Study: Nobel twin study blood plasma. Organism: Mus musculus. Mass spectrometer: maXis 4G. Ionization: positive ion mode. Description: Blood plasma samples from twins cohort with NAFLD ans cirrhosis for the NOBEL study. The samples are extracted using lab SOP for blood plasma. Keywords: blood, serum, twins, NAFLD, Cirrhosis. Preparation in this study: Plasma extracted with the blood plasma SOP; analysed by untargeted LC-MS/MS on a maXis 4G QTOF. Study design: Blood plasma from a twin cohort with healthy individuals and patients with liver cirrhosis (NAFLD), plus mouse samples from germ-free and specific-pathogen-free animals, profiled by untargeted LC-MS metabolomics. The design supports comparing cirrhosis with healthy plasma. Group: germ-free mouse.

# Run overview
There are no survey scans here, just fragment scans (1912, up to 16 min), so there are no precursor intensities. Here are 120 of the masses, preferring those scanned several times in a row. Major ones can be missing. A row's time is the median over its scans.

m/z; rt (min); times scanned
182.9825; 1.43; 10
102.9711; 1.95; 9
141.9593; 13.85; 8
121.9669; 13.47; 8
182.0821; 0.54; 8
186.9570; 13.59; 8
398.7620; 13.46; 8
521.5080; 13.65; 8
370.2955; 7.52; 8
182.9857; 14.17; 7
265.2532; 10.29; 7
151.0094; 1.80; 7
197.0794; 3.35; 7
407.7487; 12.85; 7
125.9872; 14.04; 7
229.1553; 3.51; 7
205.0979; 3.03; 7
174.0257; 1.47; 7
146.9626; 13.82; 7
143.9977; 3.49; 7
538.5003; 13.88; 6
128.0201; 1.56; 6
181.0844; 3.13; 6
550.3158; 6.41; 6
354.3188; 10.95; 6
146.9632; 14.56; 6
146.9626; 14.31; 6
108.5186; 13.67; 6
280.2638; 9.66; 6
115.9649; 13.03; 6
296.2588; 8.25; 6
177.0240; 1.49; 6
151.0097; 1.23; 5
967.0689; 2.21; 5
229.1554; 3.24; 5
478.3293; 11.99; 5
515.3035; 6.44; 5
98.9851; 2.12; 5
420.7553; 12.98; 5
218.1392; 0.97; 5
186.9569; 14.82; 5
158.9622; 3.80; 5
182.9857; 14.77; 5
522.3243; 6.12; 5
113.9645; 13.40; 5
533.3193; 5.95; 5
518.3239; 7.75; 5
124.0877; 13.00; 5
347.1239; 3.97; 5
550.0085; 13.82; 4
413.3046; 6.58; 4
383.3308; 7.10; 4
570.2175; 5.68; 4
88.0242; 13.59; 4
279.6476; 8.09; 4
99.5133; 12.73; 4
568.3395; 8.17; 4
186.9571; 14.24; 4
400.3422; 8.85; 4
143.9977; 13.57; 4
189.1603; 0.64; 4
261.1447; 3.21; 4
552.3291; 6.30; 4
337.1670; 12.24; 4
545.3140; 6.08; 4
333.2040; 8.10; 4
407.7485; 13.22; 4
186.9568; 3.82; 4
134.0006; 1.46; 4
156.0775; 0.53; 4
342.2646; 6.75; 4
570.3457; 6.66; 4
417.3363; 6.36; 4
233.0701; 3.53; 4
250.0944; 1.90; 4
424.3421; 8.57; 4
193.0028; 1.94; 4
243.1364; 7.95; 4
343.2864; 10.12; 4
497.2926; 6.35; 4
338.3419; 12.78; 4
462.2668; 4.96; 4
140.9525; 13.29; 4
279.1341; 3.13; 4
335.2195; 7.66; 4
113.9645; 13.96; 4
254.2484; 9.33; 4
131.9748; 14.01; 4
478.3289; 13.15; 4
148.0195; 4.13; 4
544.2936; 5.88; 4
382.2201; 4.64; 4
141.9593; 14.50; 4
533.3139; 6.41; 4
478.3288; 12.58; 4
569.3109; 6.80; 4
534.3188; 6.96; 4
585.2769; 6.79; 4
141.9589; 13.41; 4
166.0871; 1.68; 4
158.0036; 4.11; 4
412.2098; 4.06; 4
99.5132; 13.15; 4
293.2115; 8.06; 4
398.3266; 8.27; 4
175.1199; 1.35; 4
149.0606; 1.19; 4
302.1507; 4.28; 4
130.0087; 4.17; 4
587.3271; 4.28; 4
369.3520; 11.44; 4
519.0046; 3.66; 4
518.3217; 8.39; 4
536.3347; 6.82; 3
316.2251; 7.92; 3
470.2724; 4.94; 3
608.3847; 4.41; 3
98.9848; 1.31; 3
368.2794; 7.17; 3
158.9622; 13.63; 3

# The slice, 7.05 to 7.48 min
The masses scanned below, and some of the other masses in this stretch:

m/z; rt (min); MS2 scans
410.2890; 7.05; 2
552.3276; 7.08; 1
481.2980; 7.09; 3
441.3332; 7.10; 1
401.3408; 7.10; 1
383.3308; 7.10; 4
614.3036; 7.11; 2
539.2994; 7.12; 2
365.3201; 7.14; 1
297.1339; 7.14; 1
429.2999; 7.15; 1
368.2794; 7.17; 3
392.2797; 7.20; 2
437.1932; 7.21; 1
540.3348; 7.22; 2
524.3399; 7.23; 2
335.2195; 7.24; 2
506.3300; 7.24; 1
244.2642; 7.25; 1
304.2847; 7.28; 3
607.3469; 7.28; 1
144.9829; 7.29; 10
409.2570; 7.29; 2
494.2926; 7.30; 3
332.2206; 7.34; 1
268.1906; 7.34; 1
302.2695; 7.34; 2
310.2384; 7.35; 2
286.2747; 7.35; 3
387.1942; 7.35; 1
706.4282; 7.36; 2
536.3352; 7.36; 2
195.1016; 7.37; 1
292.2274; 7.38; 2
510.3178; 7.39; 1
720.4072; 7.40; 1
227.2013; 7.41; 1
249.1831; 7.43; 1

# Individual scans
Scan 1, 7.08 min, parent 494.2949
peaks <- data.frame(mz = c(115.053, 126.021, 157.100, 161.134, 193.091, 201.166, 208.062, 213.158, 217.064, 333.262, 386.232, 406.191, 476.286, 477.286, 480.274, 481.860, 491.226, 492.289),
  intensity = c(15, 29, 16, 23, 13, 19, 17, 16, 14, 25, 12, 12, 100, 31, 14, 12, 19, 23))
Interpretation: Losses from the precursor: H2O to 476.286. Fragments with one fitting formula: 161.134 C12H17+.

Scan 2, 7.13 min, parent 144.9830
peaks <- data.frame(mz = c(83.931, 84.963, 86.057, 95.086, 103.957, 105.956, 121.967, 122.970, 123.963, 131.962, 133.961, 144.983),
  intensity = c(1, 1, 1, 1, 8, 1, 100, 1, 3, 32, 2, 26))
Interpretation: Likely iron adduct ion: FeC3H7NO2+. A better scan would help confirm this. Confidence 0.88.

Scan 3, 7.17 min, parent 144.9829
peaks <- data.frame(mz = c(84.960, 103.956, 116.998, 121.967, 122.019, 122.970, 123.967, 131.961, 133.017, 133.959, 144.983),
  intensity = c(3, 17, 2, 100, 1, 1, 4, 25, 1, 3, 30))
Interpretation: Likely iron adduct ion: FeC3H7NO2+. A better scan would help confirm this. Confidence 0.93.

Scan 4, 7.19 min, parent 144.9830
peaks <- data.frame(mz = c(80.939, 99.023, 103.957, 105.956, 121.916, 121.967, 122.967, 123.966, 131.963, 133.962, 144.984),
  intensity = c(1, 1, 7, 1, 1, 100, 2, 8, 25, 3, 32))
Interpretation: Likely iron adduct ion: FeC3H7NO2+. A better scan would help confirm this. Confidence 0.93.

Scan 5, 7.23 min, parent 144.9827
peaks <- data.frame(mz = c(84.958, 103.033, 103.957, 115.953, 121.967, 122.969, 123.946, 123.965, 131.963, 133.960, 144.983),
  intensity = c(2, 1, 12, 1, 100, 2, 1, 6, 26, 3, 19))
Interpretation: Likely iron adduct ion: FeC3H7NO2+. A better scan would help confirm this. Confidence 0.93.

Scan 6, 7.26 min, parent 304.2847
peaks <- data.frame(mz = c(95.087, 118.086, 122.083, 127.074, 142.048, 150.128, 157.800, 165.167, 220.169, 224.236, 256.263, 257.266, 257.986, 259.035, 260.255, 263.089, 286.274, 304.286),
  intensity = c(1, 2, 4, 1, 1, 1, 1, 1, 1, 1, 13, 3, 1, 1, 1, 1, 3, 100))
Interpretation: Ion formula probably C17H38NO3+. A better scan would help confirm this. Confidence 0.87.
Fragment ions:
  150.128: C10H16N+
  256.263: C16H34NO+ (CH4O2 lost)
  286.274: C17H36NO2+ (H2O lost)
  304.286: C17H38NO3+ (precursor)

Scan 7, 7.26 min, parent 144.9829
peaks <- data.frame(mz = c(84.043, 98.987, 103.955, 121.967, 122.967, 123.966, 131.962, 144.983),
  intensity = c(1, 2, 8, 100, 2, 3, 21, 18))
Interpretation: Likely iron adduct ion: FeC3H7NO2+. A better scan would help confirm this. Confidence 0.92.

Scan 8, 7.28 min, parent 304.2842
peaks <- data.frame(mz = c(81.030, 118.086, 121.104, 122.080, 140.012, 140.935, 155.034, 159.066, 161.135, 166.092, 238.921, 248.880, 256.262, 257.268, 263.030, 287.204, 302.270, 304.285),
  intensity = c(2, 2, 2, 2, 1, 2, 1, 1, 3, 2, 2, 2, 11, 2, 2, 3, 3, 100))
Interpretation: Ion formula probably C17H38NO3+. A better scan would help confirm this.

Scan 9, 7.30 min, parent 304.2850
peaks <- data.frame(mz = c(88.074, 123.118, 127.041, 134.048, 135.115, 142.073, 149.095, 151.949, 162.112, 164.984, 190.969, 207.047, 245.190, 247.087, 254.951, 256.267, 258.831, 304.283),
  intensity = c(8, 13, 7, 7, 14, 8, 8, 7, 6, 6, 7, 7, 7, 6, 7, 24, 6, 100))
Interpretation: Unassigned.

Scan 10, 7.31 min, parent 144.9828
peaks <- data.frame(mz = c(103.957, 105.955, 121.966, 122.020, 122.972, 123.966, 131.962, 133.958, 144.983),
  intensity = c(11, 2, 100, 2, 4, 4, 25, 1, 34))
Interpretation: Likely inorganic or metal-containing ion. A better scan would help confirm this. Confidence 0.75.

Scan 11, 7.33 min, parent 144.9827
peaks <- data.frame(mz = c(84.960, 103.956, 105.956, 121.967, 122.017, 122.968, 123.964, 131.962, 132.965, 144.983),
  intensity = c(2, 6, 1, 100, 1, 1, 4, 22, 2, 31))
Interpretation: Likely inorganic or metal-containing ion. Confidence 0.80.

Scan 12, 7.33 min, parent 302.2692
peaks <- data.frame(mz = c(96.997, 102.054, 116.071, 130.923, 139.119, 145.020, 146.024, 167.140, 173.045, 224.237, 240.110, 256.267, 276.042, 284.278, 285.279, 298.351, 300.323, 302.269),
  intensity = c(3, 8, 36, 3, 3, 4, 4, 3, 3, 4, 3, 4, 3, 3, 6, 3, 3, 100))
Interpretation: Ion formula probably C17H36NO3+. Confidence 0.84.
Fragment ions:
  116.071: C5H10NO2+
  302.269: C17H36NO3+ (precursor)

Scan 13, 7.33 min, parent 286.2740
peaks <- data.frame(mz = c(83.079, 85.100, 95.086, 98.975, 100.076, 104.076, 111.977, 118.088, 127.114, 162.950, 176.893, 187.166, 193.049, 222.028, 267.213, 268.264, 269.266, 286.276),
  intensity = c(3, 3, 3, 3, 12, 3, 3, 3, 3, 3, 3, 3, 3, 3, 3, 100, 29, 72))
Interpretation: Ion C17H36NO2+, likely [M+H]+ of C17H35NO2; structure open. A better scan would help confirm this. Confidence 0.73.
Ranked candidates for C17H35NO2 [M+H]+:
  0.13 3-dehydro-15-methylhexadecasphinganine, CC(C)CCCCCCCCCCCC(=O)C(N)CO
  0.87 other
Fragment ions:
  100.076: C5H10NO+
  268.264: C17H34NO+ (H2O lost)
  286.276: C17H36NO2+ (precursor)

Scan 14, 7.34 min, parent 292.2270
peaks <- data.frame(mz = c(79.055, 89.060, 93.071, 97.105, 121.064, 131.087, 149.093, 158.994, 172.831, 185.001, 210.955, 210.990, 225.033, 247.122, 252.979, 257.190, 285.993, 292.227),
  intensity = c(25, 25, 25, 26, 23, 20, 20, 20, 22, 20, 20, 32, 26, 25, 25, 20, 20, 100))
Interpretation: Ion formula probably C18H30NO2+. Some main peaks are unassigned, so the spectrum may be mixed.

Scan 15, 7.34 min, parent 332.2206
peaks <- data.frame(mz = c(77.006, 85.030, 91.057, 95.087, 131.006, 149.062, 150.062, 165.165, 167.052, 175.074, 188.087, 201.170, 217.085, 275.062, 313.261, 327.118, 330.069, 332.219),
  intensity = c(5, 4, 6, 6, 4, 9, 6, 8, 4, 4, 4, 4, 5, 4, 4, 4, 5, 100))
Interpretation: Ion formula C18H31NNaO3+; adduct and structure open. Another ion of the same compound would help confirm this.

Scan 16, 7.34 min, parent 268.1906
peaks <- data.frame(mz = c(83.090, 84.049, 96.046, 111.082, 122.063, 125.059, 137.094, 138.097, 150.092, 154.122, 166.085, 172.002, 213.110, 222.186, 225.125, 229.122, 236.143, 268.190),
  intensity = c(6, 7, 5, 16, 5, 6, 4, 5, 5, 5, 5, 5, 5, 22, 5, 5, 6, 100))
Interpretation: Ion C15H26NO3+, likely [M+H]+ of C15H25NO3; structure open.

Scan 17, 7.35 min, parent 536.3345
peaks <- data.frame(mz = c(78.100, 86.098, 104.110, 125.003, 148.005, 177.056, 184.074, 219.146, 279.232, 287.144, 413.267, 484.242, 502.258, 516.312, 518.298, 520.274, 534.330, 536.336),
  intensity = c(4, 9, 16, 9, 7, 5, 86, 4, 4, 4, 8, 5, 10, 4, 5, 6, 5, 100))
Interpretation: Ion C26H51NO8P+, likely [M+H]+ of C26H50NO8P; structure open. Confidence 0.82.
Fragment ions:
  86.098: C5H12N+
  177.056: C10H9O3+
  184.074: C5H15NO4P+
  279.232: C18H31O2+
  287.144: C21H19O+
  413.267: C19H42O7P+

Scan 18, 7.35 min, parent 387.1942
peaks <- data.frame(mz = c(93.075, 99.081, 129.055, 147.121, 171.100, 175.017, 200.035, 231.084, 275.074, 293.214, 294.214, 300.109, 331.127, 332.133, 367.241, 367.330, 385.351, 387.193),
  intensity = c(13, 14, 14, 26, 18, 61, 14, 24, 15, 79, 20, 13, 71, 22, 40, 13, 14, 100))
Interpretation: Fragments with one fitting formula: 99.081 C6H11O+.

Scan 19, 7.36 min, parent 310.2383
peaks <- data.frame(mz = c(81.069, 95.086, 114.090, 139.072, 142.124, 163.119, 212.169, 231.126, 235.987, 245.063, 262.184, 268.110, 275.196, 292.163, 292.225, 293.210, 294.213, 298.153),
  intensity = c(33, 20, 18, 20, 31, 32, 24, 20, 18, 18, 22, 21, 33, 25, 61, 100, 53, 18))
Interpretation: Ion formula probably C18H32NO3+. Some main peaks are unassigned, so the spectrum may be mixed.

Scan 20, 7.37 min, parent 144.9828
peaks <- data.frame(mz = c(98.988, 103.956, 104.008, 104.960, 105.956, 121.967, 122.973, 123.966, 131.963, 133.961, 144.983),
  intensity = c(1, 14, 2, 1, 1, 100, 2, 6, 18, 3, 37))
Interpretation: Likely inorganic or metal-containing ion. A better scan would help confirm this. Confidence 0.73.

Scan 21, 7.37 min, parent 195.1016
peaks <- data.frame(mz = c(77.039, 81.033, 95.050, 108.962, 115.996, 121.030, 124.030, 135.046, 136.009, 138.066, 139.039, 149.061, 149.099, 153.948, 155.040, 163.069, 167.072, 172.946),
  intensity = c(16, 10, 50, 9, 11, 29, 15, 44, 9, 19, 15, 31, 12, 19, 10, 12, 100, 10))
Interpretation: Losses from the precursor: C2H4 to 167.072, C2H6O to 149.061, C4H8 to 139.039. Fragments with one fitting formula: 95.050 C6H7O+, 77.039 C6H5+.

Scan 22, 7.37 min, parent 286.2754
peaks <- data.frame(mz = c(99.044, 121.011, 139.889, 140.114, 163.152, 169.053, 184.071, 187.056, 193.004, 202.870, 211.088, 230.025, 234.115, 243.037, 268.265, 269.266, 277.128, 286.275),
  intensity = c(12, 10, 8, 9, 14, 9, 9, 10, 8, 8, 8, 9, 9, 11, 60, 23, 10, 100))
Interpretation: Ion formula C17H36NO2+; adduct and structure open. A better scan would help confirm this.

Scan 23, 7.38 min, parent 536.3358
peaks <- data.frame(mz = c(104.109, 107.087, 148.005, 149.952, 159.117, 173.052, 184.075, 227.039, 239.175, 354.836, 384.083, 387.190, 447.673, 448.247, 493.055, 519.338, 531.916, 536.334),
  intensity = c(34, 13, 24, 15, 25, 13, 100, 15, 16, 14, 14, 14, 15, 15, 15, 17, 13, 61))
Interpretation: Ion formula probably C26H51NO8P+.

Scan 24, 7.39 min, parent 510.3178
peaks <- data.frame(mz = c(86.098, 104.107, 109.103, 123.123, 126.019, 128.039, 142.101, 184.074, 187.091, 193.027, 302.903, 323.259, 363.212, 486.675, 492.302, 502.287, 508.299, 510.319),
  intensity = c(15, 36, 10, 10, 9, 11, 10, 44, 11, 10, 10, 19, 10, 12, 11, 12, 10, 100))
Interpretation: Tentatively the lipid PC 16:0 (C24H48NO8P, [M+H]+).

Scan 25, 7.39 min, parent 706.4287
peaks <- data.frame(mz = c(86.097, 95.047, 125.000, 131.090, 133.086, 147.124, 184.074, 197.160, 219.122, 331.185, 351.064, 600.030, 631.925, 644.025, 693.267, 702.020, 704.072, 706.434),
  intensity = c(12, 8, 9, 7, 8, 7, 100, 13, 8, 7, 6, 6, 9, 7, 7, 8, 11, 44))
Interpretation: Fragments with one fitting formula: 147.124 C5H15N4O+, 86.097 C5H12N+.

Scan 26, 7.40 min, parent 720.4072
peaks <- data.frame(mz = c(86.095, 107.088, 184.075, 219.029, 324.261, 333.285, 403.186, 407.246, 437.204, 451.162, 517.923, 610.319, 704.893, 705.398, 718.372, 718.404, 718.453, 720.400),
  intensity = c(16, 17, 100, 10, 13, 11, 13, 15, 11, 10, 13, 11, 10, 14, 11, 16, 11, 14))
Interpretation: Unknown.

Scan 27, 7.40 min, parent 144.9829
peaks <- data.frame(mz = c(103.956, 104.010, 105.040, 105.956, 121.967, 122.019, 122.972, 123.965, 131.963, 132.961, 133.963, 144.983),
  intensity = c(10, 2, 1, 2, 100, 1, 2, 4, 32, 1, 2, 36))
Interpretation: Likely iron adduct ion: FeC3H7NO2+. A better scan would help confirm this. Confidence 0.91.

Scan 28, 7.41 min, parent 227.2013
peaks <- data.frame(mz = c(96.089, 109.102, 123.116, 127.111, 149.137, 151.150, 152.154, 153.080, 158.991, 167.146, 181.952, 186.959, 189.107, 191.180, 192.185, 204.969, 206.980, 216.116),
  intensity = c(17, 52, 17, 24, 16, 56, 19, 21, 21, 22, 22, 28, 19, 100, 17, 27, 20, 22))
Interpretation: Fragments with one fitting formula: 109.102 C8H13+.

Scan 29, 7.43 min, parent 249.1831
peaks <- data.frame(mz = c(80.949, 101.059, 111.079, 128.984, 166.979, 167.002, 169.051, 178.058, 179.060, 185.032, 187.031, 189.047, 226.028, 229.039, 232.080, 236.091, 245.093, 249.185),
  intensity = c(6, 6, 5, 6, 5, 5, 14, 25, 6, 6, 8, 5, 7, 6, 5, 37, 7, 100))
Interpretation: Ion formula probably C14H26NaO2+. Another ion of the same compound would help confirm this.

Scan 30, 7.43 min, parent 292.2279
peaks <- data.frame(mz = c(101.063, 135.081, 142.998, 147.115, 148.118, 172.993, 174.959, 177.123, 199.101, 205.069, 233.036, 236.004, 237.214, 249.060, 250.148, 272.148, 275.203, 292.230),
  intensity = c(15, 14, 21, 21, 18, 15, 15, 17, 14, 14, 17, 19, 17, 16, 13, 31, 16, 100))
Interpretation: Ion formula probably C18H30NO2+. Some main peaks are unassigned, so the spectrum may be mixed.

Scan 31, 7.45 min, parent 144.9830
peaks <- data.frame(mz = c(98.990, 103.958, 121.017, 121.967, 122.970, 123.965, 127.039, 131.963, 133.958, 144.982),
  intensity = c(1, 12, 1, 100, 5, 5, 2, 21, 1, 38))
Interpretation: Likely inorganic or metal-containing ion. A better scan would help confirm this. Confidence 0.57.

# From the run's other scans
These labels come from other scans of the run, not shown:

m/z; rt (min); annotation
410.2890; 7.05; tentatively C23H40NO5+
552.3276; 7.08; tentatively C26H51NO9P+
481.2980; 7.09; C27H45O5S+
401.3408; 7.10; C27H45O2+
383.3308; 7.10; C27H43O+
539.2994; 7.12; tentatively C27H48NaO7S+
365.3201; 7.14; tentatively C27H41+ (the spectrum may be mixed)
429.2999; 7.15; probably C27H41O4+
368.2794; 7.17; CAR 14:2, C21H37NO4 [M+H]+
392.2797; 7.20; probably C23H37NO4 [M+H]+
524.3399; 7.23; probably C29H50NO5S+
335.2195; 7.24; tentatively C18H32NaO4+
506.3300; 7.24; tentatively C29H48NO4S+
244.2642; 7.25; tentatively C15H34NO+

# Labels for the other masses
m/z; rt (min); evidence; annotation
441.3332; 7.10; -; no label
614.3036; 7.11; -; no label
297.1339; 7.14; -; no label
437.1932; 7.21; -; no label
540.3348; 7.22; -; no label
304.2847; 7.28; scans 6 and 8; tentatively C17H38NO3+
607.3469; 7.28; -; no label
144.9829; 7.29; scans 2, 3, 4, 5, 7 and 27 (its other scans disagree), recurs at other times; probably an iron adduct ion (perhaps background, or a peak's tail)
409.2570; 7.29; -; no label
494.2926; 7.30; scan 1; no label
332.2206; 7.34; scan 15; probably C18H31NNaO3+
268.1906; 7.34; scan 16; probably C15H25NO3 [M+H]+
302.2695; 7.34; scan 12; tentatively C17H36NO3+
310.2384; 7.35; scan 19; tentatively C18H32NO3+ (the spectrum may be mixed)
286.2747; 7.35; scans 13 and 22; probably C17H35NO2 [M+H]+
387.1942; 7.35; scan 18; no label
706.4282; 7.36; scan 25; no label
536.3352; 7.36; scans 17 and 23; probably C26H50NO8P [M+H]+
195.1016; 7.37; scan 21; no label
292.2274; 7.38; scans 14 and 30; tentatively C18H30NO2+ (the spectrum may be mixed)
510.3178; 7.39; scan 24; tentatively PC 16:0, C24H48NO8P [M+H]+
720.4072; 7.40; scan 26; no label
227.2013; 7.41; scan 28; no label
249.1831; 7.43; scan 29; tentatively C14H26NaO2+